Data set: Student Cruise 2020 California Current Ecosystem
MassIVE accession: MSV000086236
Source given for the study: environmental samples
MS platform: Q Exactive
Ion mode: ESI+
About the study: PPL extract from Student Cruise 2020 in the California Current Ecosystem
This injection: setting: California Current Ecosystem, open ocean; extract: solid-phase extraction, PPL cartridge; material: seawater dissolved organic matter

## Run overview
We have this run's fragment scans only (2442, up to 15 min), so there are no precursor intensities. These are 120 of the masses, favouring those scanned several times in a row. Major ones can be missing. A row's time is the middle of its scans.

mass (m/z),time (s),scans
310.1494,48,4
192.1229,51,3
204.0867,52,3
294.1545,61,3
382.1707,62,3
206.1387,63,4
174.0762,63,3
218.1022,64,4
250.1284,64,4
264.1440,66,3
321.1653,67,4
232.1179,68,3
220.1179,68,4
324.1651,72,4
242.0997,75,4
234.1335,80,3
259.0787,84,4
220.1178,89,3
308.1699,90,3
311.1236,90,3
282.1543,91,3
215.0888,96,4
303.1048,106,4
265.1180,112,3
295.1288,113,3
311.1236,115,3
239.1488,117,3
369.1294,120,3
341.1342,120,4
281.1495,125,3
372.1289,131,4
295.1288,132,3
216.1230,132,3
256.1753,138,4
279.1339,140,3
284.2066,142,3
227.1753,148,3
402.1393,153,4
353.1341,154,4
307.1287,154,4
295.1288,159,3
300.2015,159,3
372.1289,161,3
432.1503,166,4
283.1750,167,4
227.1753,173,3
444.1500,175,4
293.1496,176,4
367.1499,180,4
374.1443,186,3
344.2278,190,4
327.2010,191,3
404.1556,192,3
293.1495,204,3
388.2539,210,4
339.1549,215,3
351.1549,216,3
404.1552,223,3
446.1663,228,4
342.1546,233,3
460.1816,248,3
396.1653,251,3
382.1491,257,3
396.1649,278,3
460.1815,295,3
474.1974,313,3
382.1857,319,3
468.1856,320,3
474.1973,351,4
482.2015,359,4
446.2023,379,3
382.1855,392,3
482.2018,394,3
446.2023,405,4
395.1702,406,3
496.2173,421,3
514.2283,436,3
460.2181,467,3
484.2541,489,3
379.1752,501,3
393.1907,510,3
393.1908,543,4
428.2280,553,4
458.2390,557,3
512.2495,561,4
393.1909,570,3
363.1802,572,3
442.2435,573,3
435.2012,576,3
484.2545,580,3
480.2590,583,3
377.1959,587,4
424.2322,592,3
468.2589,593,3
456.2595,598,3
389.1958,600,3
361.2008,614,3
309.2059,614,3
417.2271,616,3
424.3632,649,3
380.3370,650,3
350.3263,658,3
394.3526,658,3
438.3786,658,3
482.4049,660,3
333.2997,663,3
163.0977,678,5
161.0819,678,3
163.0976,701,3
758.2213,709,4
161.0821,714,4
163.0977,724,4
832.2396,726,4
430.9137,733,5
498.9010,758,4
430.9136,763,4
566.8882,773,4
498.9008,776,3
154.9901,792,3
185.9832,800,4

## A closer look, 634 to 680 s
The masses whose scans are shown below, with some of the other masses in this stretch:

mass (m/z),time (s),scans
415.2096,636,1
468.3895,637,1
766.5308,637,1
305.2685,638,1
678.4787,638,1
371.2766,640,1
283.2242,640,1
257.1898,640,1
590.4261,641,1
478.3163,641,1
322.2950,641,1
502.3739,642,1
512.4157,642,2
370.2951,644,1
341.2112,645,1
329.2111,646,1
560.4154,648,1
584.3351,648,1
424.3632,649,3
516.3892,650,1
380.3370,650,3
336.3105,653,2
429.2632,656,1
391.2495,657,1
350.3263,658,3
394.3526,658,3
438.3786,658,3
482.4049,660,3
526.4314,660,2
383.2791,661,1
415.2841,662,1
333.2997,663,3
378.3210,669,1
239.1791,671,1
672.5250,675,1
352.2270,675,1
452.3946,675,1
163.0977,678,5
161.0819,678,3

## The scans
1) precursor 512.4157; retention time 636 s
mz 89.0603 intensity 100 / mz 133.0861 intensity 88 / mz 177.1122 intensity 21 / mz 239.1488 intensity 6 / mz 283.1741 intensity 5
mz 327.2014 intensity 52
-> C26H58NO8+; most likely C26H54O8 as [M+NH4]+. No structure assigned.
Annotated peaks:
- 327.2014 C14H31O8+ loss of C12H27N
- 239.1488 C10H23O6+
- 177.1122 C8H17O4+
- 133.0861 C6H13O3+
- 89.0603 C4H9O2+

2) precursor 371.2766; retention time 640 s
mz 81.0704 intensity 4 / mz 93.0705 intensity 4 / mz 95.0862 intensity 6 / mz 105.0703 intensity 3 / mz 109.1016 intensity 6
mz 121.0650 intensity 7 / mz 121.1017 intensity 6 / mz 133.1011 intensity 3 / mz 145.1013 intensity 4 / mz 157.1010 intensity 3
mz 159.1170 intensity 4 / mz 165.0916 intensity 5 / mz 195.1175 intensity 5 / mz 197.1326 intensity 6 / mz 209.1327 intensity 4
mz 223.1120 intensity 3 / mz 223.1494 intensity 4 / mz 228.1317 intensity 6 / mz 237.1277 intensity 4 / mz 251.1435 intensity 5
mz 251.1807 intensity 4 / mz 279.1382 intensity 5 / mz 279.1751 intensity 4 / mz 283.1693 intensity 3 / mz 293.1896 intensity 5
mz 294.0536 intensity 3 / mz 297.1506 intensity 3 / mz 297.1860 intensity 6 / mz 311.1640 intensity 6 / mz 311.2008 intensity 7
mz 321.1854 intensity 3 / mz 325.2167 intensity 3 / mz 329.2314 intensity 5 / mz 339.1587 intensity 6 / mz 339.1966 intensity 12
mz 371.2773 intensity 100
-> Ion formula C19H40NaO5+; adduct and structure open. Another ion of the same compound would help confirm this.

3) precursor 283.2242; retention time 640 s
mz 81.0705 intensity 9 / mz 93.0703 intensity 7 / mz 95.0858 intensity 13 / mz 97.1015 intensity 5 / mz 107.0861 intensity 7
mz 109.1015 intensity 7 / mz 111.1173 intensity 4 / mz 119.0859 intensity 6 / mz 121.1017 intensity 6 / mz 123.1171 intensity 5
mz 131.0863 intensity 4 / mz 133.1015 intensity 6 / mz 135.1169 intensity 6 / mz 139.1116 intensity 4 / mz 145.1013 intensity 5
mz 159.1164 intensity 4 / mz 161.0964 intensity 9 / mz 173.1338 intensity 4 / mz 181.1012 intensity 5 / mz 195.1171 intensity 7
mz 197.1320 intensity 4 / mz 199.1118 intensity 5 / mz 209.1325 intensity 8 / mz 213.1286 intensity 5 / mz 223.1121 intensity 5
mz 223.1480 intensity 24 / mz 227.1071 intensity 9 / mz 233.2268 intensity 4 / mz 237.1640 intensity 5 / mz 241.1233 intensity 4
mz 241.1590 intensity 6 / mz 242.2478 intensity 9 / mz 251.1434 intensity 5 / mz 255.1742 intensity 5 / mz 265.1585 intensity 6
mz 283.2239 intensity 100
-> Fragments with one fitting formula: 81.0705 C6H9+.

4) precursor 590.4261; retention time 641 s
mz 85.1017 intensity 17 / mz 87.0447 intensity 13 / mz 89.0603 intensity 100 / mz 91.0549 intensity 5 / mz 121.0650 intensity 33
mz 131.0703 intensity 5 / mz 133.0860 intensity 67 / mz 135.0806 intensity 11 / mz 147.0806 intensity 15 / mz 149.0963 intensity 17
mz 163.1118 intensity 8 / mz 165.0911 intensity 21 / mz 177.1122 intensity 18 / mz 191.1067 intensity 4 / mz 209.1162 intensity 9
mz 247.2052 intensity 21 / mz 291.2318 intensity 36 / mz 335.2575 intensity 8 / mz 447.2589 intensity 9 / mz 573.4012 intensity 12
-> Tentatively CCCCCCCCCc1ccc(OCCOCCOCCOCCOCCOCCOCCOCCO)cc1 or a related isomer (C31H56O9, [M+NH4]+). Class: Phenol ethers.
Annotated peaks:
- 573.4012 C31H57O9+ loss of NH3
- 447.2589 C22H39O9+ loss of C9H21N
- 291.2318 C19H31O2+
- 191.1067 C12H15O2+
- 165.0911 C10H13O2+
- 163.1118 C11H15O+
- 149.0963 C10H13O+
- 147.0806 C10H11O+
- 135.0806 C9H11O+
- 131.0703 C6H11O3+
- 121.0650 C8H9O+
- 91.0549 C7H7+
- 87.0447 C4H7O2+
- 85.1017 C6H13+
Structure candidates for C31H56O9 [M+NH4]+, most likely first:
- CCCCCCCCCc1ccc(OCCOCCOCCOCCOCCOCCOCCOCCO)cc1: 0.30
- CCCCCCC(C)(C)c1ccc(OCCOCCOCCOCCOCCOCCOCCOCCO)cc1: 0.20
- not listed: 0.50

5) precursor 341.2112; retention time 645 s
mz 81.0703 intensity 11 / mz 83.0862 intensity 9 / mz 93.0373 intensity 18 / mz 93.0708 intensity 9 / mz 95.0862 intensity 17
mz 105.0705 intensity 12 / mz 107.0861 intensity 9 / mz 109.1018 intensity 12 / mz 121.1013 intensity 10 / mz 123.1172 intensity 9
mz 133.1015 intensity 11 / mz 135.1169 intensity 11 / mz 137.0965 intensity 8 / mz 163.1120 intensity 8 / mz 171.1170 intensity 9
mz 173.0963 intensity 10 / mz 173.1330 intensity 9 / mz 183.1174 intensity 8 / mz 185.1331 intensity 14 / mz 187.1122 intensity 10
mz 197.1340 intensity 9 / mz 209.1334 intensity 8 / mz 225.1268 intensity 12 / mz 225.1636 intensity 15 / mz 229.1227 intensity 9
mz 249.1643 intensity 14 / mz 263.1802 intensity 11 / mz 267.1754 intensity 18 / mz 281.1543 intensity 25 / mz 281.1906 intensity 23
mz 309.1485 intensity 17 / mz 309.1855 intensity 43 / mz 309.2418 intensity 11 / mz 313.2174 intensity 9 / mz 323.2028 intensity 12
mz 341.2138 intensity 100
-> Ion formula C22H29O3+; adduct and structure open.
Annotated peaks:
- 341.2138 C22H29O3+ precursor
- 313.2174 C21H29O2+ loss of CO
- 309.1855 C21H25O2+ loss of CH4O
- 281.1906 C20H25O+ loss of C2H4O2
- 281.1543 C19H21O2+ loss of C3H8O
- 267.1754 C19H23O+ loss of C3H6O2
- 263.1802 C20H23+ loss of C2H6O3
- 249.1643 C19H21+ loss of C3H8O3
- 229.1227 C15H17O2+ loss of C7H12O
- 225.1636 C17H21+ loss of C5H8O3
- 209.1334 C16H17+ loss of C6H12O3
- 197.1340 C15H17+ loss of C7H12O3
- 187.1122 C13H15O+ loss of C9H14O2
- 185.1331 C14H17+ loss of C8H12O3
- 183.1174 C14H15+ loss of C8H14O3
- 173.1330 C13H17+ loss of C9H12O3
- 173.0963 C12H13O+ loss of C10H16O2
- 171.1170 C13H15+ loss of C9H14O3
- 163.1120 C11H15O+ loss of C11H14O2
- 137.0965 C9H13O+
- 135.1169 C10H15+
- 133.1015 C10H13+
- 123.1172 C9H15+
- 121.1013 C9H13+
- 109.1018 C8H13+
- 107.0861 C8H11+
- 105.0705 C8H9+
- 95.0862 C7H11+
- 93.0708 C7H9+
- 83.0862 C6H11+
- 81.0703 C6H9+

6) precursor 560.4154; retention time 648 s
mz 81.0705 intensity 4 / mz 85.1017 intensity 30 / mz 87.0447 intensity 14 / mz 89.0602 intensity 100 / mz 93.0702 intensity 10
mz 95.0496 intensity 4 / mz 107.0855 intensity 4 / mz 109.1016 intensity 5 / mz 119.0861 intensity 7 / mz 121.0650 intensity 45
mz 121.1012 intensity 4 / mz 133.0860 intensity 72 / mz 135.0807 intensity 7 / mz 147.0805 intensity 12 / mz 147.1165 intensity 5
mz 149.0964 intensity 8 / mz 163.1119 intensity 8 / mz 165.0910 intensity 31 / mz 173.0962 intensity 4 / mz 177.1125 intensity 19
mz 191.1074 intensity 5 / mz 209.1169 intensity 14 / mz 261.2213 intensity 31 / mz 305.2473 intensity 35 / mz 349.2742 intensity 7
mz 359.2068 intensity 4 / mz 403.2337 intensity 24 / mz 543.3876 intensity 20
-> Ion formula C30H58NO8+; adduct and structure open.
Annotated peaks:
- 403.2337 C20H35O8+ loss of C10H23N
- 359.2068 C18H31O7+
- 305.2473 C20H33O2+
- 261.2213 C18H29O+
- 209.1169 C12H17O3+
- 191.1074 C12H15O2+
- 173.0962 C12H13O+
- 165.0910 C10H13O2+
- 163.1119 C11H15O+
- 149.0964 C10H13O+
- 147.1165 C11H15+
- 147.0805 C10H11O+
- 135.0807 C9H11O+
- 121.1012 C9H13+
- 121.0650 C8H9O+
- 119.0861 C9H11+
- 109.1016 C8H13+
- 107.0855 C8H11+
- 95.0496 C6H7O+
- 93.0702 C7H9+
- 87.0447 C4H7O2+
- 85.1017 C6H13+
- 81.0705 C6H9+

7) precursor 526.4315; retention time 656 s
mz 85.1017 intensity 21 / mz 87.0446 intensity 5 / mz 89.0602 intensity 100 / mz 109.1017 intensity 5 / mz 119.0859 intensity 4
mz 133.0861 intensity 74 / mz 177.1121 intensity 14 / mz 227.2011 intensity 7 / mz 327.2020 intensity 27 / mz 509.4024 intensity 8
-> C27H60NO8+; most likely C27H56O8 as [M+NH4]+. No structure assigned. Class: Organooxygen compounds.
Annotated peaks:
- 327.2020 C14H31O8+ loss of C13H29N
- 227.2011 C14H27O2+
- 119.0859 C9H11+
- 109.1017 C8H13+
- 87.0446 C4H7O2+
- 85.1017 C6H13+
Structure candidates for C27H56O8 [M+NH4]+, most likely first:
- CCCCCCCCCCCCCOCCOCCOCCOCCOCCOCCOCCO: 0.19
- CCCCCCCCCCCC(C)OCCOCCOCCOCCOCCOCCOCCO (in silico): 0.10
- not listed: 0.71

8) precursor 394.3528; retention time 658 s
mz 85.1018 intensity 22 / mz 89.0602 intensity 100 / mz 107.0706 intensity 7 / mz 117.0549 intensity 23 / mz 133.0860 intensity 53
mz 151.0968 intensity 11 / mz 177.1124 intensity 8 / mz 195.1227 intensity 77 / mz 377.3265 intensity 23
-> C21H48NO5+; most likely C21H44O5 as [M+NH4]+. No structure assigned. Class: Organooxygen compounds.
Annotated peaks:
- 377.3265 C21H45O5+ loss of NH3
- 195.1227 C8H19O5+ loss of C13H29N
- 151.0968 C6H15O4+
- 117.0549 C5H9O3+
- 107.0706 C4H11O3+
- 85.1018 C6H13+
Structure candidates for C21H44O5 [M+NH4]+, most likely first:
- 2-[2-[2-(2-tridecoxyethoxy)ethoxy]ethoxy]ethanol, CCCCCCCCCCCCCOCCOCCOCCOCCO: 0.13
- 2-[2-[2-(2-tridecan-7-yloxyethoxy)ethoxy]ethoxy]ethanol, CCCCCCC(CCCCCC)OCCOCCOCCOCCO: 0.06
- CCCCCCCCCCCC(C)OCCOCCOCCOCCO (in silico): 0.04
- not listed: 0.77

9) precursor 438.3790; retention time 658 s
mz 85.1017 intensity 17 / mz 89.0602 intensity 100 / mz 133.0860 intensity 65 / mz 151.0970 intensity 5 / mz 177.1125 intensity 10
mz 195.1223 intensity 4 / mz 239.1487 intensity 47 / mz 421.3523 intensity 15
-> C23H52NO6+; most likely C23H48O6 as [M+NH4]+. No structure assigned.
Annotated peaks:
- 421.3523 C23H49O6+ loss of NH3
- 239.1487 C10H23O6+ loss of C13H29N
- 195.1223 C8H19O5+
- 151.0970 C6H15O4+
- 85.1017 C6H13+

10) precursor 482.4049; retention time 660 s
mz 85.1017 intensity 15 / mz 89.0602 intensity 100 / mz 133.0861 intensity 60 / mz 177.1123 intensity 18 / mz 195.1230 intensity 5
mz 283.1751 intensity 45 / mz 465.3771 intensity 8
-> C25H56NO7+; most likely C25H52O7 as [M+NH4]+. No structure assigned. Class: Organooxygen compounds.
Annotated peaks:
- 283.1751 C12H27O7+ loss of C13H29N
- 195.1230 C8H19O5+
- 85.1017 C6H13+
Structure candidates for C25H52O7 [M+NH4]+, most likely first:
- CCCCCCCCCCCCCOCCOCCOCCOCCOCCOCCO: 0.28
- CCCCCCCCCCCC(C)OCCOCCOCCOCCOCCOCCO (in silico): 0.06
- not listed: 0.66

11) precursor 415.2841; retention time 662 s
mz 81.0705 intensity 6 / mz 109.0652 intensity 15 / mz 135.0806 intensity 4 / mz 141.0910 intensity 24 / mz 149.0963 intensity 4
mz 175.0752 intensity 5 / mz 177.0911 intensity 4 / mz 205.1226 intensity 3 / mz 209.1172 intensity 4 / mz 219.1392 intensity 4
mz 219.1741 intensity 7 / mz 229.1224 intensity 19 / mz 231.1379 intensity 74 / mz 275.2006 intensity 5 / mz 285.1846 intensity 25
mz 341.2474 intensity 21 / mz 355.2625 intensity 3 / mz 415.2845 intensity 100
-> C26H39O4+; most likely C26H38O4 as [M+H]+. No structure assigned.
Annotated peaks:
- 415.2845 C26H39O4+ precursor
- 341.2474 C23H33O2+ loss of C3H6O2
- 275.2006 C18H27O2+ loss of C8H12O2
- 231.1379 C15H19O2+ loss of C11H20O2
- 229.1224 C15H17O2+ loss of C11H22O2
- 219.1741 C15H23O+ loss of C11H16O3
- 219.1392 C14H19O2+ loss of C12H20O2
- 209.1172 C12H17O3+
- 205.1226 C13H17O2+
- 177.0911 C11H13O2+
- 175.0752 C11H11O2+
- 149.0963 C10H13O+
- 141.0910 C8H13O2+
- 135.0806 C9H11O+
- 109.0652 C7H9O+
- 81.0705 C6H9+

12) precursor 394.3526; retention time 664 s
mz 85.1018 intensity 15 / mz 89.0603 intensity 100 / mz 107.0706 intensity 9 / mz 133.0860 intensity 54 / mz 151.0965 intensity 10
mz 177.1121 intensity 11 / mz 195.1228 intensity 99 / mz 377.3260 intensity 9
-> C21H48NO5+; most likely C21H44O5 as [M+NH4]+. No structure assigned. Class: Organooxygen compounds.
Annotated peaks:
- 377.3260 C21H45O5+ loss of NH3
- 195.1228 C8H19O5+ loss of C13H29N
- 151.0965 C6H15O4+
- 107.0706 C4H11O3+
- 85.1018 C6H13+
Structure candidates for C21H44O5 [M+NH4]+, most likely first:
- 2-[2-[2-(2-tridecoxyethoxy)ethoxy]ethoxy]ethanol, CCCCCCCCCCCCCOCCOCCOCCOCCO: 0.13
- 2-[2-[2-(2-tridecan-7-yloxyethoxy)ethoxy]ethoxy]ethanol, CCCCCCC(CCCCCC)OCCOCCOCCOCCO: 0.06
- CCCCCCCCCCCC(C)OCCOCCOCCOCCO (in silico): 0.04
- not listed: 0.77

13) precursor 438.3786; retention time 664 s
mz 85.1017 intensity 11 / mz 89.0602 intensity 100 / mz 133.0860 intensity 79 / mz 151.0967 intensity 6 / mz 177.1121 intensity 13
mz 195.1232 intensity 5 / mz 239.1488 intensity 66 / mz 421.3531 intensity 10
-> C23H52NO6+; most likely C23H48O6 as [M+NH4]+. No structure assigned. Class: Organooxygen compounds.
Annotated peaks:
- 421.3531 C23H49O6+ loss of NH3
- 239.1488 C10H23O6+ loss of C13H29N
- 195.1232 C8H19O5+
- 151.0967 C6H15O4+
- 85.1017 C6H13+

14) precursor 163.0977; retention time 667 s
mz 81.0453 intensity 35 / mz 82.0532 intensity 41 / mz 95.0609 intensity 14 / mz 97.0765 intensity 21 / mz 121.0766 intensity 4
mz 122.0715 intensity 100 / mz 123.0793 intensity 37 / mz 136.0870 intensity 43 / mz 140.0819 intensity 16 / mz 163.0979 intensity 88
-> Ion formula C8H11N4+; adduct and structure open.
Annotated peaks:
- 163.0979 C8H11N4+ precursor
- 136.0870 C7H10N3+ loss of HCN
- 123.0793 C6H9N3+•
- 122.0715 C6H8N3+ loss of C2H3N
- 121.0766 C7H9N2+ loss of CH2N2
- 97.0765 C5H9N2+ loss of C3H2N2
- 95.0609 C5H7N2+ loss of C3H4N2
- 81.0453 C4H5N2+ loss of C4H6N2

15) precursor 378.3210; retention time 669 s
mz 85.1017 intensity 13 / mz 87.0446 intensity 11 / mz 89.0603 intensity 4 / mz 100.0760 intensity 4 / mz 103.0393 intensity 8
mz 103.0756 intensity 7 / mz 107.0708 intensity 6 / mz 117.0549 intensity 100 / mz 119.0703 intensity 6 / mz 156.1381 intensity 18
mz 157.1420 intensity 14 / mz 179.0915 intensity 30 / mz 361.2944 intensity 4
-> Ion formula C20H44NO5+; adduct and structure open.
Annotated peaks:
- 179.0915 C7H15O5+ loss of C13H29N
- 156.1381 C9H18NO+
- 119.0703 C5H11O3+
- 117.0549 C5H9O3+
- 107.0708 C4H11O3+
- 103.0756 C5H11O2+
- 103.0393 C4H7O3+
- 87.0446 C4H7O2+
- 85.1017 C6H13+

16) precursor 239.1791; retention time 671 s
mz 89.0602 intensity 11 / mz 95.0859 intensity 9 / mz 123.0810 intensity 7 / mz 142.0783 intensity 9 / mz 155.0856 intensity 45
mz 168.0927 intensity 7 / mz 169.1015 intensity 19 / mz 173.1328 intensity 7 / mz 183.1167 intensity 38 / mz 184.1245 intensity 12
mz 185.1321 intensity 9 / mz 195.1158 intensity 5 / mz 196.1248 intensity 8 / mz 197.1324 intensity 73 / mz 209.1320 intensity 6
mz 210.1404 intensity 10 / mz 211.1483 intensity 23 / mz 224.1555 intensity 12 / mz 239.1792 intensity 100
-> Best ion formula, uncertain: C18H23+.
Annotated peaks:
- 239.1792 C18H23+ precursor
- 211.1483 C16H19+ loss of C2H4
- 210.1404 C16H18+•
- 197.1324 C15H17+ loss of C3H6
- 196.1248 C15H16+•
- 185.1321 C14H17+ loss of C4H6
- 184.1245 C14H16+•
- 183.1167 C14H15+ loss of C4H8
- 173.1328 C13H17+ loss of C5H6
- 169.1015 C13H13+ loss of C5H10
- 155.0856 C12H11+ loss of C6H12
- 142.0783 C11H10+•
- 95.0859 C7H11+ loss of C11H12

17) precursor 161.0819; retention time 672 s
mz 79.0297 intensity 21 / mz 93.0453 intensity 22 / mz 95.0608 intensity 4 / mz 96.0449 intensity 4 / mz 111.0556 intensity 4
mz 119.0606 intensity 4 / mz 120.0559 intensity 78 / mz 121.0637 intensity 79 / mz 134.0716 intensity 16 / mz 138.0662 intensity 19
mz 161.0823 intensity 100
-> Ion formula C8H9N4+; adduct and structure open.
Annotated peaks:
- 161.0823 C8H9N4+ precursor
- 134.0716 C7H8N3+ loss of HCN
- 121.0637 C6H7N3+•
- 120.0559 C6H6N3+ loss of C2H3N
- 119.0606 C7H7N2+ loss of CH2N2
- 95.0608 C5H7N2+ loss of C3H2N2
- 93.0453 C5H5N2+ loss of C3H4N2
- 79.0297 C4H3N2+ loss of C4H6N2

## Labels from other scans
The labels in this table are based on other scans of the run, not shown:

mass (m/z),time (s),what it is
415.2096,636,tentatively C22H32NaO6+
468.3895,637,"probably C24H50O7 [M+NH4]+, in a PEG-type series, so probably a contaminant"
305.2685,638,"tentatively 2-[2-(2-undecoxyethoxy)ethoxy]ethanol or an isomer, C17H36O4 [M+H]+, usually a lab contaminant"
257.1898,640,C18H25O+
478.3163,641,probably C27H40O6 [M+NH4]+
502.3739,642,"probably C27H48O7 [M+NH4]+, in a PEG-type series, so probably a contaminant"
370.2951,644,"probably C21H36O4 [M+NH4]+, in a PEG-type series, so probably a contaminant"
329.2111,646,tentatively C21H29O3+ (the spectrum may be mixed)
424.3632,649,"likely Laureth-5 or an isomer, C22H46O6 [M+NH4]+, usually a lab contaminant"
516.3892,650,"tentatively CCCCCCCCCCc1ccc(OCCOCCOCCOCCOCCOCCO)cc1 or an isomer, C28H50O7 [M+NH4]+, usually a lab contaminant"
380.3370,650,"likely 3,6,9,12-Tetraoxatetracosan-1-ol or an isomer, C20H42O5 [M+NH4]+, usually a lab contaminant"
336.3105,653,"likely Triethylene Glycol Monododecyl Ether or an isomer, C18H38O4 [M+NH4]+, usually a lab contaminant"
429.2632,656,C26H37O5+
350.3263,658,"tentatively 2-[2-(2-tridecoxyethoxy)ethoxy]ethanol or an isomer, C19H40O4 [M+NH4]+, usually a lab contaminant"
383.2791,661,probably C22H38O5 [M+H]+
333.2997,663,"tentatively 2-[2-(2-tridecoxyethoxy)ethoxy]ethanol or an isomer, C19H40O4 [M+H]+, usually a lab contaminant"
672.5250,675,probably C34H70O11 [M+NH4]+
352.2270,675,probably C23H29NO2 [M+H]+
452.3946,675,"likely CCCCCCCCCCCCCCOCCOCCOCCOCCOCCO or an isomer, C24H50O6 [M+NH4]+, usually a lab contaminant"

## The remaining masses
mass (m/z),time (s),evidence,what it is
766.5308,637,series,"likely a PEG-type polymer or detergent, one of a series with steps of C2H4O"
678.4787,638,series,"likely a PEG-type polymer or detergent, one of a series with steps of C2H4O"
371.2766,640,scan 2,probably C19H40NaO5+
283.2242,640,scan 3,unknown
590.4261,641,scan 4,"tentatively CCCCCCCCCc1ccc(OCCOCCOCCOCCOCCOCCOCCOCCO)cc1 or an isomer, C31H56O9 [M+NH4]+, usually a lab contaminant"
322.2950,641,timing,"probably [M+NH4]+ of the molecule that gives 305.2685 (tentatively 2-[2-(2-undecoxyethoxy)ethoxy]ethanol or an isomer), usually a lab contaminant"
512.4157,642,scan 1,"probably C26H54O8 [M+NH4]+, in a PEG-type series, so probably a contaminant"
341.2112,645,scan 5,C22H29O3+
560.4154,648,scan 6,C30H58NO8+
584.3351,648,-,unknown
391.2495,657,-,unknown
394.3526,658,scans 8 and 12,"probably C21H44O5 [M+NH4]+, in a PEG-type series, so probably a contaminant"
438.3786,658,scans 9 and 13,"probably C23H48O6 [M+NH4]+, in a PEG-type series, so probably a contaminant"
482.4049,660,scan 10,"probably C25H52O7 [M+NH4]+, in a PEG-type series, so probably a contaminant"
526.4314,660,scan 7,"probably C27H56O8 [M+NH4]+, in a PEG-type series, so probably a contaminant"
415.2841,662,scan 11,probably C26H38O4 [M+H]+
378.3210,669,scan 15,C20H44NO5+
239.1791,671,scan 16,tentatively C18H23+
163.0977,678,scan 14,C8H11N4+
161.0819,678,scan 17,C8H9N4+

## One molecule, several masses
- At 638 s, 2 masses probably come from one molecule, tentatively 2-[2-(2-undecoxyethoxy)ethoxy]ethanol or an isomer (C17H36O4), usually a lab contaminant: 305.2685 [M+H]+ and 322.2950 [M+NH4]+.